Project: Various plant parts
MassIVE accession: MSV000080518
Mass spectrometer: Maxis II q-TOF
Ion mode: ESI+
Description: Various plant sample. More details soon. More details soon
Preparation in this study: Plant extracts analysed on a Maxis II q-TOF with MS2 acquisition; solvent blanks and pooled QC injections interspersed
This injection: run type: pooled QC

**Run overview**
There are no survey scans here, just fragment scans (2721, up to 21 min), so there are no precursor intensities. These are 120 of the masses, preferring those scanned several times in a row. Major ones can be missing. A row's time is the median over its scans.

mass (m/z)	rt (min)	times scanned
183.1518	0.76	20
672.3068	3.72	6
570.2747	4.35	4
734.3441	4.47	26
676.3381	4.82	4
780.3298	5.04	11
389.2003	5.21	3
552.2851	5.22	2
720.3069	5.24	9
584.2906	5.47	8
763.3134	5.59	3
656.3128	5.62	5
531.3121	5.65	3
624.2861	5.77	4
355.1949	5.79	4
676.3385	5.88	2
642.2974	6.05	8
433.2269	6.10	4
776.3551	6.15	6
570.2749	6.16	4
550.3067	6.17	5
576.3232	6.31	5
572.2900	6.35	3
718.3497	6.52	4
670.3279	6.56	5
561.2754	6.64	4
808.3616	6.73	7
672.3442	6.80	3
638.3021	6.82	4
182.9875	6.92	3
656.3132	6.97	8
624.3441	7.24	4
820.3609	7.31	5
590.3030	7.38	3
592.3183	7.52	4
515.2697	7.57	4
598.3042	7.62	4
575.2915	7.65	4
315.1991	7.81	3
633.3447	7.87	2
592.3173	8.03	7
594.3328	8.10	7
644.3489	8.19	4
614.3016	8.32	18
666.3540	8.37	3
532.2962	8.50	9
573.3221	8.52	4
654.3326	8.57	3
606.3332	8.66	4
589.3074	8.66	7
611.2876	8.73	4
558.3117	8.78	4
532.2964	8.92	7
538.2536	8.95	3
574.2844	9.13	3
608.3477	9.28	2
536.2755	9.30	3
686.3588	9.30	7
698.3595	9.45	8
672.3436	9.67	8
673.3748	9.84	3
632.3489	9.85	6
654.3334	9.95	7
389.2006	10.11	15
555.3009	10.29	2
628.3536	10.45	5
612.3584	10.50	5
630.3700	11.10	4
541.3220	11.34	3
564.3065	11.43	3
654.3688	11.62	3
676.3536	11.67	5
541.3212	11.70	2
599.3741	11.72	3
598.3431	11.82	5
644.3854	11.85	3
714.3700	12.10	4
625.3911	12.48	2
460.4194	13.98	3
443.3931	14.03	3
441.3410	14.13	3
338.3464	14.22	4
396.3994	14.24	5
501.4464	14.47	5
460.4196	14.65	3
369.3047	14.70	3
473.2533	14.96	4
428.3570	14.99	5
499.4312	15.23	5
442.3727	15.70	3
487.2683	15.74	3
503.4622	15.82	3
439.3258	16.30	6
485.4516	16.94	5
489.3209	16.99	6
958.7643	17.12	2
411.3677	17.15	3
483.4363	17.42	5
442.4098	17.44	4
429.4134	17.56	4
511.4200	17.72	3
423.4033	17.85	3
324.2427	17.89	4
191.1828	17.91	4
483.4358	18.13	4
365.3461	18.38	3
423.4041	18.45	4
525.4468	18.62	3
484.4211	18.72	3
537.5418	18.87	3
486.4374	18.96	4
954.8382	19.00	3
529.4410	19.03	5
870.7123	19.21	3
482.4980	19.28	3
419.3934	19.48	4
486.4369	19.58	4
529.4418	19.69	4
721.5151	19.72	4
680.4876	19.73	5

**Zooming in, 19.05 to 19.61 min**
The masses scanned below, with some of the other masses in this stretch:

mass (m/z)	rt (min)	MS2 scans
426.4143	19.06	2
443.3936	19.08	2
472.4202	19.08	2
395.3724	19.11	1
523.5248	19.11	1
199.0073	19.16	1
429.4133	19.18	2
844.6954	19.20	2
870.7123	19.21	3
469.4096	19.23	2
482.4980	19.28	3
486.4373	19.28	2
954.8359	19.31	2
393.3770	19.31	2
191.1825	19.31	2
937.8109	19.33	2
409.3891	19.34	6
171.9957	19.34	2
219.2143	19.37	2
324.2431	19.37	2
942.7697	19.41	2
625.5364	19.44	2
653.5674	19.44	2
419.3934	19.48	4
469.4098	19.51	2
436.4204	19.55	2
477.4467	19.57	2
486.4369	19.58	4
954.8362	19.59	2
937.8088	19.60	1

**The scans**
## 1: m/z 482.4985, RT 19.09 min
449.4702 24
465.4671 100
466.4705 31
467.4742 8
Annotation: Ion C31H64NO2+, likely [M+NH4]+ of C31H60O2; structure open.
Chance of each structure for C31H60O2 [M+NH4]+: 12,14-Hentriacontanedione, CCCCCCCCCCCCCCCCCC(=O)CC(=O)CCCCCCCCCCC 8%; hentriacontane-2,20-dione, CCCCCCCCCCCC(=O)CCCCCCCCCCCCCCCCCC(C)=O 5%; hentriacontane-2,18-dione, CCCCCCCCCCCCCC(=O)CCCCCCCCCCCCCCCC(C)=O 3%; other 84%
Assigned peaks: 465.4671 C31H61O2+ (NH3 lost)

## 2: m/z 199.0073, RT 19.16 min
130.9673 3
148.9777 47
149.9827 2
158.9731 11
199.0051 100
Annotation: Likely inorganic or metal-containing ion.

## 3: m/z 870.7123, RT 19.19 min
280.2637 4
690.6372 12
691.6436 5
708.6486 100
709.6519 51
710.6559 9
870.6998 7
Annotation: Ion C50H96NO10+, likely [M+H]+ of C50H95NO10; structure open.
Assigned peaks: 280.2637 C18H34NO+; 690.6372 C44H84NO4+; 691.6436 C48H83O2+; 708.6486 C44H86NO5+; 709.6519 C48H85O3+; 870.6998 C50H96NO10+ precursor

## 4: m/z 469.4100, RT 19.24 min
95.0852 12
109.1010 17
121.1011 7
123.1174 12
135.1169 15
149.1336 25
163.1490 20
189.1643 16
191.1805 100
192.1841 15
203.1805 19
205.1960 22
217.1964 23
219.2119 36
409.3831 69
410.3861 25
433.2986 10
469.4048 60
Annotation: Small ions: 163.1490 C12H19+, 149.1336 C11H17+, 123.1174 C9H15+. Ranked ion formulas (unconfirmed): C31H53N2O+, score 0.14.

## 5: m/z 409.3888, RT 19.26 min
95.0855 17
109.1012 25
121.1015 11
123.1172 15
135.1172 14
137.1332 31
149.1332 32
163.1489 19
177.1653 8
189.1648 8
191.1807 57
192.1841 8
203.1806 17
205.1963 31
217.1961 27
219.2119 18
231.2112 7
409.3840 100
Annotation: Possibly a dimer of the ion at 205.1963. Small ions: 163.1489 C12H19+, 149.1332 C11H17+, 137.1332 C10H17+, 135.1172 C10H15+, 123.1172 C9H15+, 121.1015 C9H13+.

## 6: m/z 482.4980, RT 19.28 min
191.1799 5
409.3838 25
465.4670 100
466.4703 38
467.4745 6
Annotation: Ion C31H64NO2+, likely [M+NH4]+ of C31H60O2; structure open.
Chance of each structure for C31H60O2 [M+NH4]+: 12,14-Hentriacontanedione, CCCCCCCCCCCCCCCCCC(=O)CC(=O)CCCCCCCCCCC 8%; hentriacontane-2,20-dione, CCCCCCCCCCCC(=O)CCCCCCCCCCCCCCCCCC(C)=O 5%; hentriacontane-2,18-dione, CCCCCCCCCCCCCC(=O)CCCCCCCCCCCCCCCC(C)=O 3%; other 84%
Assigned peaks: 191.1799 C14H23+; 465.4670 C31H61O2+ (NH3 lost)

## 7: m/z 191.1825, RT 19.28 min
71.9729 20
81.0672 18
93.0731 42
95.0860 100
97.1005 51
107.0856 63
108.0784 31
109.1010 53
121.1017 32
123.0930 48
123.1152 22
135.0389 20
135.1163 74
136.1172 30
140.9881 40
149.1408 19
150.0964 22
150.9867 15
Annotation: No annotation.

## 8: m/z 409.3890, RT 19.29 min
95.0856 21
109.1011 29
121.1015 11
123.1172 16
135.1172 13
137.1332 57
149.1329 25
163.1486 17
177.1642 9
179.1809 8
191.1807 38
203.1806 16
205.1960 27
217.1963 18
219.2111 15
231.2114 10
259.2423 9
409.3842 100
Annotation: Small ions: 163.1486 C12H19+, 149.1329 C11H17+, 137.1332 C10H17+, 135.1172 C10H15+, 123.1172 C9H15+, 121.1015 C9H13+.

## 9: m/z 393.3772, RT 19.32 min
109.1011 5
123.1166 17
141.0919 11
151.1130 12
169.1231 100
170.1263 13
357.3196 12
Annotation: Ion C26H49O2+, likely [M+H]+ of C26H48O2; structure open. Likely class: Fatty Acyls.
Assigned peaks: 109.1011 C8H13+; 123.1166 C9H15+; 141.0919 C8H13O2+; 151.1130 C10H15O+; 169.1231 C10H17O2+

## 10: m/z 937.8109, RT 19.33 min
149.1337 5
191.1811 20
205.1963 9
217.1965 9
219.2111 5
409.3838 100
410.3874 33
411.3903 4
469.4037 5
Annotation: Ion formula probably C64H105O4+.
Chance of each structure for C32H52O2 [2M+H]+: CC(=O)OC1CCC2(C)C(CCC3(C)C2CC=C2C4C(C)C(C)CCC4(C)CCC23C)C1(C)C 9%; beta-amyrin acetate, CC(=O)OC1CCC2(C)C(CCC3(C)C2CC=C2C4CC(C)(C)CCC4(C)CCC23C)C1(C)C 6%; other 85%
Assigned peaks: 149.1337 C11H17+; 191.1811 C14H23+; 205.1963 C15H25+; 217.1965 C16H25+; 219.2111 C16H27+; 409.3838 C30H49+; 469.4037 C32H53O2+

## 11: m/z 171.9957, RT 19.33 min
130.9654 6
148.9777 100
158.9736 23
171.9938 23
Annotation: Likely inorganic or metal-containing ion.

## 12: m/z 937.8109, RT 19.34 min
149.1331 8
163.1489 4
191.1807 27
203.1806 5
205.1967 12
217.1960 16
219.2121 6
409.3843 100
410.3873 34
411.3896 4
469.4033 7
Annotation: Ion formula probably C64H105O4+.
Chance of each structure for C32H52O2 [2M+H]+: CC(=O)OC1CCC2(C)C(CCC3(C)C2CC=C2C4C(C)C(C)CCC4(C)CCC23C)C1(C)C 9%; beta-amyrin acetate, CC(=O)OC1CCC2(C)C(CCC3(C)C2CC=C2C4CC(C)(C)CCC4(C)CCC23C)C1(C)C 6%; other 85%
Assigned peaks: 149.1331 C11H17+; 163.1489 C12H19+; 191.1807 C14H23+; 203.1806 C15H23+; 205.1967 C15H25+; 217.1960 C16H25+; 219.2121 C16H27+; 409.3843 C30H49+; 469.4033 C32H53O2+

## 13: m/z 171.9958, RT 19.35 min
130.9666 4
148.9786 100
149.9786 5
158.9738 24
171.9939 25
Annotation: Likely inorganic or metal-containing ion.

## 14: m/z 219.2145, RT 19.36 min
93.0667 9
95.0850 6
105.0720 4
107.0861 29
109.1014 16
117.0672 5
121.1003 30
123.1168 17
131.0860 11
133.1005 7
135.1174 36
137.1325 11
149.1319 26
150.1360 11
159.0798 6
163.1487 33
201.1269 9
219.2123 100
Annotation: Not annotated.

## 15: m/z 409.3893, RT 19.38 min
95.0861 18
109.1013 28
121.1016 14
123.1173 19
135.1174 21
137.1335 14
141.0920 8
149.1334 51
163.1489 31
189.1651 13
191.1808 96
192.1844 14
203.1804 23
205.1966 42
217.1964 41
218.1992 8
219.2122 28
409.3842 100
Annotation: Small ions: 163.1489 C12H19+, 149.1334 C11H17+, 137.1335 C10H17+, 135.1174 C10H15+, 123.1173 C9H15+, 121.1016 C9H13+, 95.0861 C7H11+.

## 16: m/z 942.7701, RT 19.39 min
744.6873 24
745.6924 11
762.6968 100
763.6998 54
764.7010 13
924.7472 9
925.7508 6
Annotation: Tentatively the lipid HexCer 48:2;O5 (C54H103NO11, [M+H]+).
Assigned peaks: 744.6873 C48H90NO4+; 762.6968 C48H92NO5+; 763.6998 C52H91O3+; 924.7472 C54H102NO10+ (H2O lost)

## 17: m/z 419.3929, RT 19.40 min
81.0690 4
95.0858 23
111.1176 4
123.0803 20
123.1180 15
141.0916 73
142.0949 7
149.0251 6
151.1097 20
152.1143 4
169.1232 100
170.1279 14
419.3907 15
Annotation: Ion formula probably C28H51O2+.
Chance of each structure for C28H50O2 [M+H]+: [(Z)-octadec-9-enyl] 3-cyclohexyl-2-methylprop-2-enoate, CCCCCCCCC=CCCCCCCCCOC(=O)C(C)=CC1CCCCC1 16%; CCCCCCCCC=CCCCCCCCCOC(=O)C1C(C=C(C)C)C1(C)C (in silico) 9%; other 75%
Assigned peaks: 81.0690 C6H9+; 95.0858 C7H11+; 111.1176 C8H15+; 123.0803 C8H11O+; 123.1180 C9H15+; 141.0916 C8H13O2+; 151.1097 C10H15O+; 169.1232 C10H17O2+; 419.3907 C28H51O2+ precursor

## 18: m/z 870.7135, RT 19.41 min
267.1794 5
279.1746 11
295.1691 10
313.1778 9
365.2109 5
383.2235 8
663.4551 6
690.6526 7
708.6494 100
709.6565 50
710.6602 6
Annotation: Ion formula probably C50H96NO10+. This scan alone may not settle the call.
Assigned peaks: 267.1794 C12H27O6+; 279.1746 C20H23O+; 295.1691 C20H23O2+; 313.1778 C20H25O3+; 365.2109 C24H29O3+; 690.6526 C48H84NO+; 708.6494 C44H86NO5+

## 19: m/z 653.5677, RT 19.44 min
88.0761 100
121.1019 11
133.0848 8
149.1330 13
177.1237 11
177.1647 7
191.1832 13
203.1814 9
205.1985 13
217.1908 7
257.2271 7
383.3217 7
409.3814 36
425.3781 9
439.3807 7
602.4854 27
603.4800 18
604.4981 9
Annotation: Small ions: 149.1330 C11H17+, 121.1019 C9H13+, 88.0761 C4H10NO+.

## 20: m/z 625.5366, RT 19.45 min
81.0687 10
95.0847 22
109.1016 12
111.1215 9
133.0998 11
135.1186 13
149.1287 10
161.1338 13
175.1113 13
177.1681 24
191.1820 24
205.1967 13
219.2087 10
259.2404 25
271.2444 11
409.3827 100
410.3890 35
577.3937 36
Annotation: Ion formula probably C40H69N2O3+. This ion alone may not settle the call.
Assigned peaks: 81.0687 C6H9+; 95.0847 C7H11+; 109.1016 C8H13+; 133.0998 C10H13+; 149.1287 C6H17N2O2+; 161.1338 C12H17+; 175.1113 C12H15O+; 205.1967 C15H25+; 271.2444 C20H31+

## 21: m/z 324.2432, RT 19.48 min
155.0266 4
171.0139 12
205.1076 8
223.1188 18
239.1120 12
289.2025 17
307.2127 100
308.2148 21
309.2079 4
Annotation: Ranked ion formulas (unconfirmed): C21H30N3+, score 0.61. Top candidate: [M+H]+ of C21H29N3.

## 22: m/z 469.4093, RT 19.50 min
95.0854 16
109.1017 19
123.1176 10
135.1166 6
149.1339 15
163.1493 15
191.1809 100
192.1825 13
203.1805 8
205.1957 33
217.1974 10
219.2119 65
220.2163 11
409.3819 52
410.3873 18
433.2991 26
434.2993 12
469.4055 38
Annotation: Ion formula probably C32H53O2+. This scan alone may not settle the call.
Assigned peaks: 95.0854 C7H11+; 109.1017 C8H13+; 123.1176 C9H15+; 135.1166 C10H15+; 149.1339 C11H17+; 163.1493 C12H19+; 191.1809 C14H23+; 203.1805 C15H23+; 205.1957 C15H25+; 219.2119 C16H27+; 409.3819 C30H49+ (C2H4O2 lost); 469.4055 C32H53O2+ precursor

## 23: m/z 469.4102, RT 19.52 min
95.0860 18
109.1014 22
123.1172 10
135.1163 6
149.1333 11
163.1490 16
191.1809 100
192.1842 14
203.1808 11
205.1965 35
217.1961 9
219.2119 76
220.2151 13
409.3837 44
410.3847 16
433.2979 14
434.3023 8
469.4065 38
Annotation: Small ions: 163.1490 C12H19+, 149.1333 C11H17+, 123.1172 C9H15+, 95.0860 C7H11+.

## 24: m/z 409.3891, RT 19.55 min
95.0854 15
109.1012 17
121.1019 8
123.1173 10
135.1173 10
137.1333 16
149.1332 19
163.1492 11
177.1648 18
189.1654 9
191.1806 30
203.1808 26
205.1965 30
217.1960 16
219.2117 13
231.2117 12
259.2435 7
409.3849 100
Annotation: Possibly a dimer of the ion at 205.1965. Small ions: 163.1492 C12H19+, 149.1332 C11H17+, 137.1333 C10H17+, 135.1173 C10H15+, 123.1173 C9H15+, 121.1019 C9H13+.

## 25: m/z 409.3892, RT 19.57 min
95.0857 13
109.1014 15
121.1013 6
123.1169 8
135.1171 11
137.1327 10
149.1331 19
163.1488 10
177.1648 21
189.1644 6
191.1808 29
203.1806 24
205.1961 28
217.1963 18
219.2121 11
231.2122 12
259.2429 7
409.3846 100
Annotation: Possibly a dimer of the ion at 205.1961. Small ions: 163.1488 C12H19+, 149.1331 C11H17+, 137.1327 C10H17+, 135.1171 C10H15+.

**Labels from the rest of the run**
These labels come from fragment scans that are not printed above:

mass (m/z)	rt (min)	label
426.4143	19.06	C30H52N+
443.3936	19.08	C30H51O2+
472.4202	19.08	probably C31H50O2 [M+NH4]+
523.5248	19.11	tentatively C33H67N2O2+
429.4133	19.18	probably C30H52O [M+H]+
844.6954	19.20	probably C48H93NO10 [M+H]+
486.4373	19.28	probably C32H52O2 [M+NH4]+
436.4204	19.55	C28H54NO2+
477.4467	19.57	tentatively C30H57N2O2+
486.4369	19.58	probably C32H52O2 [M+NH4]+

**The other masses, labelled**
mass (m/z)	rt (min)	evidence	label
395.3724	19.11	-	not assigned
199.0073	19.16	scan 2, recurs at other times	probably an inorganic or metal-containing ion (perhaps background, or a peak's tail)
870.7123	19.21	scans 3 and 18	probably C50H95NO10 [M+H]+
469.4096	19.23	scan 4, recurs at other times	not assigned (perhaps background, or a peak's tail)
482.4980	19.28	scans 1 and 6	probably C31H60O2 [M+NH4]+
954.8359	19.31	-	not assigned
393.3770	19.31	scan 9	probably C26H48O2 [M+H]+
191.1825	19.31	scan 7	not assigned
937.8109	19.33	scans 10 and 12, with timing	probably [2M+H]+ of the molecule that gives 486.4373 (C32H52O2)
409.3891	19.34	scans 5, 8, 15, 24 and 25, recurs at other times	not assigned (perhaps background, or a peak's tail)
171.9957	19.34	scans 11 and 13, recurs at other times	probably an inorganic or metal-containing ion (perhaps background, or a peak's tail)
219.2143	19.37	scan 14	not assigned
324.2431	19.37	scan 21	not assigned
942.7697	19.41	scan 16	tentatively HexCer 48:2;O5, C54H103NO11 [M+H]+
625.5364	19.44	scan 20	tentatively C40H69N2O3+
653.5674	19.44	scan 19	not assigned
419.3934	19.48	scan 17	tentatively C28H51O2+
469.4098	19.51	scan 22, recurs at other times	tentatively C32H53O2+ (perhaps background, or a peak's tail)
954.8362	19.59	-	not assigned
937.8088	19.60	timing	probably [2M+H]+ of the molecule that gives 486.4369 (C32H52O2)

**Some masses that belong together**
- At 19.28 min, 2 masses probably come from one molecule, C32H52O2: 486.4373 [M+NH4]+ and 937.8109 [2M+H]+.
- At 19.58 min, 2 masses probably come from one molecule, C32H52O2: 486.4369 [M+NH4]+ and 937.8088 [2M+H]+.